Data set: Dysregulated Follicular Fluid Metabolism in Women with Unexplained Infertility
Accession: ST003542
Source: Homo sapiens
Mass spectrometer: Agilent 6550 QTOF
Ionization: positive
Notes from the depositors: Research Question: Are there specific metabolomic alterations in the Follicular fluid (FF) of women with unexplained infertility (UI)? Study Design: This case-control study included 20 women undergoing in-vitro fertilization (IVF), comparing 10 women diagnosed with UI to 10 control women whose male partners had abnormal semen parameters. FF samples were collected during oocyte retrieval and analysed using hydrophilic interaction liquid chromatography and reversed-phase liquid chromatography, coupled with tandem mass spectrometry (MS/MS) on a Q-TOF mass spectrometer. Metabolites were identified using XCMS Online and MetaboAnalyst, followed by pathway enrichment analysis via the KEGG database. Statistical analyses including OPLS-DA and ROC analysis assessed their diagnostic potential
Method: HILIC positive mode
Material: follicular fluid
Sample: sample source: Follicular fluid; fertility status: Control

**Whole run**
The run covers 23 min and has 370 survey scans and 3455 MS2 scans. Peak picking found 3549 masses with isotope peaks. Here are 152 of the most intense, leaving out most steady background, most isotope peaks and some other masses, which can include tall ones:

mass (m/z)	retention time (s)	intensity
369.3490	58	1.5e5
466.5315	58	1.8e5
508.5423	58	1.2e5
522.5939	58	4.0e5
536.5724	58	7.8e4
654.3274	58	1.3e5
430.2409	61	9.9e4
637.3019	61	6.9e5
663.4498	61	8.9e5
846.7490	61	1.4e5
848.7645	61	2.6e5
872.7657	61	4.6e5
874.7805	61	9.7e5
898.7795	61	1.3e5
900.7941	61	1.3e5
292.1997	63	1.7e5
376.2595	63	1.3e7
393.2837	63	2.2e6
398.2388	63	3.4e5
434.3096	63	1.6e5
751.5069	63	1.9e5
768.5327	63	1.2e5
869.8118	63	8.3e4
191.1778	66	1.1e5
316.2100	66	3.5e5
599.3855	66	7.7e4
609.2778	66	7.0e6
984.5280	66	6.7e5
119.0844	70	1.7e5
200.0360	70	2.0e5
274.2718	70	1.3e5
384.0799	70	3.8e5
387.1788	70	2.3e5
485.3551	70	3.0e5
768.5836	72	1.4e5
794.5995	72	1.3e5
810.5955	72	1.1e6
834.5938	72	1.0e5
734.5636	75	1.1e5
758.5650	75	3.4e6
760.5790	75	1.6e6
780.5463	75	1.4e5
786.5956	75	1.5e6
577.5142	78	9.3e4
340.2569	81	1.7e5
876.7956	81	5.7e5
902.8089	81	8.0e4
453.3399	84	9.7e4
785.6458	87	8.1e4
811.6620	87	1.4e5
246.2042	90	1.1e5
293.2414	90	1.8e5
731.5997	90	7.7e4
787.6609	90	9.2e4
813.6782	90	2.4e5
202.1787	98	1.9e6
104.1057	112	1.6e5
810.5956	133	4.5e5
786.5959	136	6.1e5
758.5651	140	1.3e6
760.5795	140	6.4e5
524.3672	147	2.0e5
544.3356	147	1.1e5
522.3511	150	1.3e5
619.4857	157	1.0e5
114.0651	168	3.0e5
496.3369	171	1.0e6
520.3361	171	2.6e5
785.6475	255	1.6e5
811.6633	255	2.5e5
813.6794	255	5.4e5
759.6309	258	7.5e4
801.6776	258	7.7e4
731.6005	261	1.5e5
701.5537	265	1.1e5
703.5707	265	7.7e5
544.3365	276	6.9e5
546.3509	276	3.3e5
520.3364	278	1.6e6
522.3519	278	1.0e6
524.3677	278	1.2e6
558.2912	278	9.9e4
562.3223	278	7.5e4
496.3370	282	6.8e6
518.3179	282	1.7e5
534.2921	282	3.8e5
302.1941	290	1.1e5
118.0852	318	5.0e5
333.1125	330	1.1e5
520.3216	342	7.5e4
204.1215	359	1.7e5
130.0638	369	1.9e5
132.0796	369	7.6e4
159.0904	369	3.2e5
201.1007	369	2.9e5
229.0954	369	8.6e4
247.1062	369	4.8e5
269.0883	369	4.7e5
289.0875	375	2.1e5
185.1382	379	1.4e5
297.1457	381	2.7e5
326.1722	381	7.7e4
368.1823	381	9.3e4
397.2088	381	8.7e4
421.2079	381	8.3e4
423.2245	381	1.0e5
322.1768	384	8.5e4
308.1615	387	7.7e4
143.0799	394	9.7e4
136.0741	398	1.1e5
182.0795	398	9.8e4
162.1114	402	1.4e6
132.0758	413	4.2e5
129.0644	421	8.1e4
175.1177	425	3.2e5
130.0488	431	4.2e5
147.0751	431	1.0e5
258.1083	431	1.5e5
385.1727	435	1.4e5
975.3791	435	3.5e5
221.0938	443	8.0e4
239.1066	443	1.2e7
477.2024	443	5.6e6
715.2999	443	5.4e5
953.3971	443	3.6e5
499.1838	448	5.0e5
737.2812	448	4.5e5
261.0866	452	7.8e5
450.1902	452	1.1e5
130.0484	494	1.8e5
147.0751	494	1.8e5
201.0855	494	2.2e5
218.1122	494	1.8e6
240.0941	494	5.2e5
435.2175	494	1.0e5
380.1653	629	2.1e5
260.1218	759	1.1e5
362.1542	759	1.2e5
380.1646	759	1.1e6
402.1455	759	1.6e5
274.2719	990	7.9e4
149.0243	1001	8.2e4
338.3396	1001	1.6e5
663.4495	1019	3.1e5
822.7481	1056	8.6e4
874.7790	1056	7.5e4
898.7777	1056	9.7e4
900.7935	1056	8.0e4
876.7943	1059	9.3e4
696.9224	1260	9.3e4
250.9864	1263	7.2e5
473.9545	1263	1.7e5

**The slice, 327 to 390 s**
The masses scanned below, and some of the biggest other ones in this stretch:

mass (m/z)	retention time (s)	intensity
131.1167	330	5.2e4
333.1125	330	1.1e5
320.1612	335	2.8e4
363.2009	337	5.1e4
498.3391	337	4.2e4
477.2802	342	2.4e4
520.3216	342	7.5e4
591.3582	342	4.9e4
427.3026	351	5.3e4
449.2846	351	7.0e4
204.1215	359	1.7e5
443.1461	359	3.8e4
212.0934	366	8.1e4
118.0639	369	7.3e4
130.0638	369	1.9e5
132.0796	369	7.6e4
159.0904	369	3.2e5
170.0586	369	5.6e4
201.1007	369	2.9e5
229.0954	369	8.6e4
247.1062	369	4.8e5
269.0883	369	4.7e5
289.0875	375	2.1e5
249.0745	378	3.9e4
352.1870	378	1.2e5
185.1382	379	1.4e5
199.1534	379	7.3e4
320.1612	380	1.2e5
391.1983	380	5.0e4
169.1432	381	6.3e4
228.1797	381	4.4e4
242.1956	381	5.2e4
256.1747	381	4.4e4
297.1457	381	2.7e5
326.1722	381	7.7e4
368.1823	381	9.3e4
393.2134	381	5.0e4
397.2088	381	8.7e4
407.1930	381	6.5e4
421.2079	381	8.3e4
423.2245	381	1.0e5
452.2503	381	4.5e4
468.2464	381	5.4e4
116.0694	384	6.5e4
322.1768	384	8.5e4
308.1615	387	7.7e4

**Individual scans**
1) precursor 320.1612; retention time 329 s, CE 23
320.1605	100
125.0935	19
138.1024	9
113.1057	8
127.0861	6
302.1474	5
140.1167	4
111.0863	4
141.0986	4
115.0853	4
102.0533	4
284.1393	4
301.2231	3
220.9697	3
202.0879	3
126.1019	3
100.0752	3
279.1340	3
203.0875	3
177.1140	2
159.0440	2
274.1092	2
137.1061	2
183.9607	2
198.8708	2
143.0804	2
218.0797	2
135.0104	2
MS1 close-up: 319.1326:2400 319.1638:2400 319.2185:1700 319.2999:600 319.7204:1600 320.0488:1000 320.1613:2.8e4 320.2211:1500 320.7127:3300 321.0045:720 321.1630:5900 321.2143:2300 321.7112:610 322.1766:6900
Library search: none. Ranked ion formulas (unconfirmed): C13H26N3O4S+ 0.56. If right, neutral C13H25N3O4S, [M+H]+. Assuming C13H26N3O4S+: fragments: 284.1393 C13H22N3O2S+, 279.1340 C11H23N2O4S+, 202.0879 C9H16NO2S+, 143.0804 C6H11N2O2+, 140.1167 C7H14N3+, 137.1061 C8H13N2+, 135.0104 C4H7O3S+, 127.0861 C6H11N2O+, 126.1019 C6H12N3+, 115.0853 C5H11N2O+, 113.1057 C6H13N2+, 102.0533 C4H8NO2+, 100.0752 C5H10NO+. Precursor loses 2 H2O to 284.1393.

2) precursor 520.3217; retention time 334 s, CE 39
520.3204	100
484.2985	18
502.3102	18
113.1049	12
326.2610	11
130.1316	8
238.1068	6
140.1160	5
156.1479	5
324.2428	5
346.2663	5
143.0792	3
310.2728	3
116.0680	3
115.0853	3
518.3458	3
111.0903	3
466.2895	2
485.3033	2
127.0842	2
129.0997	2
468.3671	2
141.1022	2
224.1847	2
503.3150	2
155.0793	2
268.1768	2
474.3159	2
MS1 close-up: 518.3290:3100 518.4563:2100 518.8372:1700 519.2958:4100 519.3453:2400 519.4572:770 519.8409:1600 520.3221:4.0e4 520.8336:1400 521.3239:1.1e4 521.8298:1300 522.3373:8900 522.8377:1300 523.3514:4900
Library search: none. No formula scored well. Precursor loses H2O to 502.3102, 2 H2O to 484.2985, CH2O2 to 474.3159, 3 H2O to 466.2895. Fragments with one fitting formula: 156.1479 C8H18N3+, 155.0793 C7H11N2O2+, 115.0853 C5H11N2O+, 111.0903 C6H11N2+.

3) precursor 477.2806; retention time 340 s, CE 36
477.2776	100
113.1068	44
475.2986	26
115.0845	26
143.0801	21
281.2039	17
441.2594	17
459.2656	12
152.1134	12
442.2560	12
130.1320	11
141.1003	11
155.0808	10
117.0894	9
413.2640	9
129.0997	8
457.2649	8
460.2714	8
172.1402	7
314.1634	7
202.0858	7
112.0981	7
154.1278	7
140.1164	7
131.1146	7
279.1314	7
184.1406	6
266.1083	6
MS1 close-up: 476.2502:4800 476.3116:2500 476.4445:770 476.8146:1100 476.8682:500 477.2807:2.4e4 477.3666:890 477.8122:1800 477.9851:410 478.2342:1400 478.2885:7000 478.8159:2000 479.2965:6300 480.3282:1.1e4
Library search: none. No formula scored well. Precursor loses CH2O2 + H2O to 413.2640. Fragments with one fitting formula: 143.0801 C6H11N2O2+, 141.1003 C7H13N2O+, 140.1164 C7H14N3+, 130.1320 C6H16N3+, 117.0894 C6H13O2+.

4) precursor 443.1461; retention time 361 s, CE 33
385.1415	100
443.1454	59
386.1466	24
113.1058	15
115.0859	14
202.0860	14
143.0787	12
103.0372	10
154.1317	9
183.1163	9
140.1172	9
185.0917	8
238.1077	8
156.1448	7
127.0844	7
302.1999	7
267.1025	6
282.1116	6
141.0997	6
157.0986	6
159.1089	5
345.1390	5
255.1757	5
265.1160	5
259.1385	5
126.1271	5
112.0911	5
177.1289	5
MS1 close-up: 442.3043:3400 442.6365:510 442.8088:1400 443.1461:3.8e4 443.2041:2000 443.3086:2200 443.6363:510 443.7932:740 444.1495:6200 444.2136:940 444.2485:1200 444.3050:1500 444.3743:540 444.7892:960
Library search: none. No formula scored well. Fragments with one fitting formula: 154.1317 C8H16N3+, 113.1058 C6H13N2+.

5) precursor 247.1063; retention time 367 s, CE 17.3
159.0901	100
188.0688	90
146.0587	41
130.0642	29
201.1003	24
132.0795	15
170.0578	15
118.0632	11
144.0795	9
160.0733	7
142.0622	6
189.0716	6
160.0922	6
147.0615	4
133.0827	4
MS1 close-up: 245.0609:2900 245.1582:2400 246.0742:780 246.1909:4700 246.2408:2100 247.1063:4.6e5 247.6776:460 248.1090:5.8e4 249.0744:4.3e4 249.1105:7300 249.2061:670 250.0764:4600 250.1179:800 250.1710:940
C13H14N2O3, seen as [M+H]+. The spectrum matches N-Acetyltryptophan, CC(=O)NC(Cc1c[nH]c2ccccc12)C(=O)O (MSI level 2).
Peak assignments:
- 118.0632 C8H8N+
- 130.0642 C9H8N+ indolylmethyl (quinolinium)
- 132.0795 C9H10N+
- 144.0795 C10H10N+
- 146.0587 C9H8NO+
- 159.0901 C10H11N2+ tryptophan immonium
- 160.0733 C10H10NO+
- 170.0578 C11H8NO+
- 188.0688 C11H10NO2+
- 201.1003 C12H13N2O+

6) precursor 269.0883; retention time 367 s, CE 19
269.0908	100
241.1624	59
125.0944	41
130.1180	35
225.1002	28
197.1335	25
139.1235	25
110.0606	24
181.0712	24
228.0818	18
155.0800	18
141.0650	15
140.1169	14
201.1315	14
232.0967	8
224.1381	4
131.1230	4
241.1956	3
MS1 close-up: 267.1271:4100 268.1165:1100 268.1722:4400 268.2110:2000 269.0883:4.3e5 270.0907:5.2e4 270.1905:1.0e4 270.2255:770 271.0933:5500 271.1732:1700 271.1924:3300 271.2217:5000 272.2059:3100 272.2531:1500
Appears at about the same time as scan 5, and together they fit one molecule, C13H14N2O3, as [M+H]+ there and [M+Na]+ here. Without that clue: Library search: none. No formula scored well. Fragments with one fitting formula: 155.0800 C7H11N2O2+, 140.1169 C7H14N3+.

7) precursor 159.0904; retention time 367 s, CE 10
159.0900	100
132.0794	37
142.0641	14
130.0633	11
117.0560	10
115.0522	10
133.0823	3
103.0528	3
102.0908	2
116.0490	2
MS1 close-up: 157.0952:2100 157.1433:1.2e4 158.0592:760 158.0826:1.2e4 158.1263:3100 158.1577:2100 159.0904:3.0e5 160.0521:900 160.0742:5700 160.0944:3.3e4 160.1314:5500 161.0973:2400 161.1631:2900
Appears at about the same time as scan 5, which has this ion among its fragments, so it may be a piece broken off in the ion source. Without that clue: Ion formula C10H11N2+; adduct and structure open. Possibly formed in the source. (p = 1.00).
Peak assignments:
- 103.0528 C8H7+
- 115.0522 C9H7+
- 116.0490 C8H6N+
- 117.0560 C8H7N+•
- 130.0633 C9H8N+
- 132.0794 C9H10N+
- 142.0641 C10H8N+
- 159.0900 C10H11N2+ (precursor)

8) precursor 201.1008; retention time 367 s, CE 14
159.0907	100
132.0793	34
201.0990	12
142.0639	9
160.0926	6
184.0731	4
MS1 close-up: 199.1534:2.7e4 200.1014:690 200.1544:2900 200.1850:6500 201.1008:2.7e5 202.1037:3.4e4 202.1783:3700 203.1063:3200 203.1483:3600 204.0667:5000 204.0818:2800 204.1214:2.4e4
Appears at about the same time as scan 5, which has this ion among its fragments, so it may be a piece broken off in the ion source. From this scan alone: Likely formula C12H12N2O ([M+H]+, ion C12H13N2O+). A better scan would help confirm this. (p = 0.72).
Peak assignments:
- 132.0793 C9H10N+
- 142.0639 C10H8N+
- 159.0907 C10H11N2+
- 201.0990 C12H13N2O+ (precursor)

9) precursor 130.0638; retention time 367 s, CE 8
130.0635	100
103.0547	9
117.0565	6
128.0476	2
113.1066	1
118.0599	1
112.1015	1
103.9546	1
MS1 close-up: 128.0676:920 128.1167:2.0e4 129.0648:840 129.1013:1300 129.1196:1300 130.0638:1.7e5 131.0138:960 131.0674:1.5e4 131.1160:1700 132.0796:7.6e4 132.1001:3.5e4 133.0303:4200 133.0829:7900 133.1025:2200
Elutes with scan 5, whose fragments include this mass, so it may be a piece formed before the scan. Going by this scan only: Ion formula C9H8N+; adduct and structure open. Possibly formed in the source.

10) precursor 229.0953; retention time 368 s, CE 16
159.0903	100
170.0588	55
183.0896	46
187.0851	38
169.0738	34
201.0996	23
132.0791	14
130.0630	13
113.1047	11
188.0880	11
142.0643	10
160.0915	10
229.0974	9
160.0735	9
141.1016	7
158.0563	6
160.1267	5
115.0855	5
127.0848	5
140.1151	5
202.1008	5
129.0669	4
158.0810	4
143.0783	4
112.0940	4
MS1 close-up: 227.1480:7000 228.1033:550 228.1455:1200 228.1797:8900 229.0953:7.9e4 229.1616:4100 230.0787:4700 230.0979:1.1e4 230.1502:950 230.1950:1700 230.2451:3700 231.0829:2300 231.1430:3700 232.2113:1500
Comes out with scan 5, and the two masses fit one molecule, C13H14N2O3, as [M+H]+ there and [M+H-H2O]+ here. Tentatively N-Acetyltryptophan, CC(=O)NC(Cc1c[nH]c2ccccc12)C(=O)O (C13H14N2O3, [M+H-H2O]+). (p = 0.65). Likely class: Carboxylic acids and derivatives.
Structure candidates for C13H14N2O3 [M+H-H2O]+, most likely first:
- N-Acetyltryptophan, CC(=O)NC(Cc1c[nH]c2ccccc12)C(=O)O: 0.65
- something else: 0.35
Peak assignments:
- 130.0630 C9H8N+
- 132.0791 C9H10N+
- 142.0643 C10H8N+
- 159.0903 C10H11N2+
- 160.0735 C10H10NO+
- 169.0738 C11H9N2+
- 170.0588 C11H8NO+
- 183.0896 C12H11N2+
- 187.0851 C11H11N2O+
- 201.0996 C12H13N2O+

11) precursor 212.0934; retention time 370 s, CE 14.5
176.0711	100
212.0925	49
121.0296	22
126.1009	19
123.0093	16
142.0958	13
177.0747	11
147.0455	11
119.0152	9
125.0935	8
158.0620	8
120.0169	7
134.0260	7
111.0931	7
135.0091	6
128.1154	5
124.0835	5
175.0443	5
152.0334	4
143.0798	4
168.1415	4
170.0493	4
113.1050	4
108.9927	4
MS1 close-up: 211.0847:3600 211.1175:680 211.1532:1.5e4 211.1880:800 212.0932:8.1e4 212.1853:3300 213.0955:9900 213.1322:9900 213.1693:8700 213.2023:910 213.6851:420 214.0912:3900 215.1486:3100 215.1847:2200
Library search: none. Ranked ion formulas (unconfirmed): C7H18NO4S+ 0.14. Precursor loses 2 H2O to 176.0711, C3H9NO2 to 121.0296. Fragments with one fitting formula: 126.1009 C6H12N3+.

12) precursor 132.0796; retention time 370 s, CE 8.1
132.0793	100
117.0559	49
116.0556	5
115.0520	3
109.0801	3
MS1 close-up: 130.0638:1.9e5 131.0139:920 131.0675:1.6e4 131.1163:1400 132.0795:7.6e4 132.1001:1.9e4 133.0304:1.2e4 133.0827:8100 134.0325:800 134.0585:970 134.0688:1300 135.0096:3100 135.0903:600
Appears at about the same time as scan 5, which has this ion among its fragments, so it may be a piece broken off in the ion source. From this scan alone: Ion formula C9H10N+; adduct and structure open. Possibly formed in the source. (p = 0.99).
Peak assignments:
- 115.0520 C9H7+
- 117.0559 C8H7N+•
- 132.0793 C9H10N+ (precursor)

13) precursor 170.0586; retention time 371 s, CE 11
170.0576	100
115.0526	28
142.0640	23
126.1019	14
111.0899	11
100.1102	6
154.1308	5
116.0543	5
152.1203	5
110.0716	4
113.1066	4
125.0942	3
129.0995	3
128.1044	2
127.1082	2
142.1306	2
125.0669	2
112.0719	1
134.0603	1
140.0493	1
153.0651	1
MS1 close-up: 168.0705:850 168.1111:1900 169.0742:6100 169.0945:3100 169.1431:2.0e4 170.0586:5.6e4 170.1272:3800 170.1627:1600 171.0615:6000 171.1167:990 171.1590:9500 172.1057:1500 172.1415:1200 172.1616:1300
Elutes with scan 5, whose fragments include this mass, so it may be a piece formed before the scan. Without that clue: Best ion formula, uncertain: C11H8NO+. Possibly formed in the source.

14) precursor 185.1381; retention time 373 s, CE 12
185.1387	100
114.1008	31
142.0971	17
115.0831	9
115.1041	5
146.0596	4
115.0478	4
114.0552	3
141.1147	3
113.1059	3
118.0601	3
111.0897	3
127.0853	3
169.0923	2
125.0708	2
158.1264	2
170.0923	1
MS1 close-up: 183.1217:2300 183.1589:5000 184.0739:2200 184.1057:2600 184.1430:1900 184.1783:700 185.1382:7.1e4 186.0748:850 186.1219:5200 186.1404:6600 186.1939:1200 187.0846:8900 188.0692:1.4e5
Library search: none. No formula scored well. Fragments with one fitting formula: 127.0853 C6H11N2O+, 114.1008 C5H12N3+, 113.1059 C6H13N2+.

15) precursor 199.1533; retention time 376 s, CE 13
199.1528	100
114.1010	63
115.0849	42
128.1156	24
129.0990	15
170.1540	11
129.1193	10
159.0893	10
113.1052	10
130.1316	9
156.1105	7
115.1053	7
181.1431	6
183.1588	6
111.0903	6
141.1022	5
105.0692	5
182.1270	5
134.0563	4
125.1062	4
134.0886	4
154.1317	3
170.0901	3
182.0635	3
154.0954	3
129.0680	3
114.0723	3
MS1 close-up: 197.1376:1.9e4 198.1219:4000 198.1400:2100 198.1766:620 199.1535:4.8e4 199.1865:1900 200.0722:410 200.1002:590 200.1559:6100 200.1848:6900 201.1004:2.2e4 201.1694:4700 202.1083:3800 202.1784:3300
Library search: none. No formula scored well. Fragments with one fitting formula: 154.1317 C8H16N3+, 125.1062 C7H13N2+, 115.0849 C5H11N2O+, 114.1010 C5H12N3+, 111.0903 C6H11N2+.

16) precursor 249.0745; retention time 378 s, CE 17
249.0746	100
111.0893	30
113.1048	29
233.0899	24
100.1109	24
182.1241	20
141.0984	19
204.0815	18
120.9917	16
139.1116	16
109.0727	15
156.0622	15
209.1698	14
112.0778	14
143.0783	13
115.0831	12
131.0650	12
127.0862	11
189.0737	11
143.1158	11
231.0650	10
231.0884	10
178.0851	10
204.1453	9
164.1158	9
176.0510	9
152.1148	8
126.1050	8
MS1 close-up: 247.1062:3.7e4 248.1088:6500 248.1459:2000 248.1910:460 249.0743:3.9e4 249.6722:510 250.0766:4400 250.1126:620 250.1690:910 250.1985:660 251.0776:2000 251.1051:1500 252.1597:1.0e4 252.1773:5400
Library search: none. No formula scored well. Fragments with one fitting formula: 100.1109 C6H14N+.

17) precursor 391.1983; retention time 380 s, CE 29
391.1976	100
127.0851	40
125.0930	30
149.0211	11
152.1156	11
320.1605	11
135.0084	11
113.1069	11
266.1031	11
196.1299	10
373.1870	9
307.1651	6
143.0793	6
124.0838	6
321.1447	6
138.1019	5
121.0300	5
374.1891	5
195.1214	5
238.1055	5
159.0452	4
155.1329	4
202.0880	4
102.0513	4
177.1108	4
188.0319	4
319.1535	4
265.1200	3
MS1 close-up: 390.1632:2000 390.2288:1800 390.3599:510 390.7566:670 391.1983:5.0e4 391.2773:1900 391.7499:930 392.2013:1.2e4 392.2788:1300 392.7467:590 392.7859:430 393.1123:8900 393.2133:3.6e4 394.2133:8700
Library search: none. No formula scored well. Precursor loses H2O to 373.1870. Fragments with one fitting formula: 127.0851 C6H11N2O+.

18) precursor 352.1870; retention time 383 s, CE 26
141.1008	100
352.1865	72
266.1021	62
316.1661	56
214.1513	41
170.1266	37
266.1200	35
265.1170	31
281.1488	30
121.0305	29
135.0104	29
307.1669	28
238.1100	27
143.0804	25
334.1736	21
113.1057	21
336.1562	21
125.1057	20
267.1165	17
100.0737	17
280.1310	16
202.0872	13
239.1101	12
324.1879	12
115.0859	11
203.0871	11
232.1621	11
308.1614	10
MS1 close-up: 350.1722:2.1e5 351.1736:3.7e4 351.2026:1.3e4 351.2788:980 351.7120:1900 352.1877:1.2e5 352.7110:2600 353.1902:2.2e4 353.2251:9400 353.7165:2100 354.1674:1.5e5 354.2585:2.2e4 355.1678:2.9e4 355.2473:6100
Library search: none. No formula scored well. Precursor loses 2 H2O to 316.1661. Fragments with one fitting formula: 170.1266 C8H16N3O+, 143.0804 C6H11N2O2+, 141.1008 C7H13N2O+, 125.1057 C7H13N2+, 113.1057 C6H13N2+.

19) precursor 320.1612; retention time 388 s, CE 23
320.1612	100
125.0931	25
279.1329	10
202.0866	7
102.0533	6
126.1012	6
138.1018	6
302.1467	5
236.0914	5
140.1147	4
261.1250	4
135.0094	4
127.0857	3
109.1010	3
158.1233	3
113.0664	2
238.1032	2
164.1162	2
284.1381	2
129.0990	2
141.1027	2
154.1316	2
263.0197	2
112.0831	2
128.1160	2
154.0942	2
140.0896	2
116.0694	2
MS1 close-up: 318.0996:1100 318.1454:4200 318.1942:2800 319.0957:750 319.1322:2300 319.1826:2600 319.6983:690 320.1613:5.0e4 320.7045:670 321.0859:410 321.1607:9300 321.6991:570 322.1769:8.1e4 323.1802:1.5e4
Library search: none. No formula scored well. Fragments with one fitting formula: 164.1162 C9H14N3+, 126.1012 C6H12N3+, 116.0694 C5H10NO2+, 102.0533 C4H8NO2+.

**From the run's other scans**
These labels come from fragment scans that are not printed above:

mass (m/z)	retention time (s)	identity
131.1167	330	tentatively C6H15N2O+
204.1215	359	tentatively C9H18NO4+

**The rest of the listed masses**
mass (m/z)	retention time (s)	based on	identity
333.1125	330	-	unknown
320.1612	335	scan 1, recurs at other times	unknown (perhaps background, or a peak's tail)
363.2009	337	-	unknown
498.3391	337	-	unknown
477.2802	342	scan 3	unknown
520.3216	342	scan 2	unknown
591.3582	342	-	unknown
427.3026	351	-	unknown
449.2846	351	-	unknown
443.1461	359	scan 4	unknown
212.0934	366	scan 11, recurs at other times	unknown (perhaps background, or a peak's tail)
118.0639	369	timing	probably an in-source fragment of the molecule that gives 247.1062 (putatively N-Acetyltryptophan)
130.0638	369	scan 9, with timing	C9H8N+, probably an in-source fragment of the molecule that gives 247.1062 (putatively N-Acetyltryptophan)
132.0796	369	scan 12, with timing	C9H10N+, probably an in-source fragment of the molecule that gives 247.1062 (putatively N-Acetyltryptophan)
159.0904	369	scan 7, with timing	C10H11N2+, probably an in-source fragment of the molecule that gives 247.1062 (putatively N-Acetyltryptophan)
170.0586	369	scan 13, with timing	C11H8NO+, probably an in-source fragment of the molecule that gives 247.1062 (putatively N-Acetyltryptophan)
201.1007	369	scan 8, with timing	C12H13N2O+, probably an in-source fragment of the molecule that gives 247.1062 (putatively N-Acetyltryptophan)
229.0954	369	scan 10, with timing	probably [M+H-H2O]+ of the molecule that gives 247.1062 (putatively N-Acetyltryptophan)
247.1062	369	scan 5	putatively N-Acetyltryptophan, C13H14N2O3 [M+H]+
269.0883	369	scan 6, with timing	probably [M+Na]+ of the molecule that gives 247.1062 (putatively N-Acetyltryptophan)
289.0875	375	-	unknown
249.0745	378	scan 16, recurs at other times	unknown (perhaps background, or a peak's tail)
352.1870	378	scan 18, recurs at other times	unknown (perhaps background, or a peak's tail)
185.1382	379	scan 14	unknown
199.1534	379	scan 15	unknown
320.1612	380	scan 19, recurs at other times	unknown (perhaps background, or a peak's tail)
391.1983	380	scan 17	unknown
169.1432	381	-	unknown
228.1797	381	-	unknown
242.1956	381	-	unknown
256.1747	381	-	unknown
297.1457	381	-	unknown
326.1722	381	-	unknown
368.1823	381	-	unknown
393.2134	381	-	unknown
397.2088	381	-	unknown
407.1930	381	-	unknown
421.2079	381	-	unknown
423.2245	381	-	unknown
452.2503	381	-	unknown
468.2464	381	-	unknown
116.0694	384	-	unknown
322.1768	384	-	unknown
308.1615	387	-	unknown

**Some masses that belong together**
- At 369 s, 9 masses probably come from one molecule, putatively N-Acetyltryptophan (C13H14N2O3): 247.1062 [M+H]+, 269.0883 [M+Na]+, 229.0954 [M+H-H2O]+, 118.0639 fragment, 130.0638 fragment, 132.0796 fragment, 159.0904 fragment, 170.0586 fragment and 201.1007 fragment.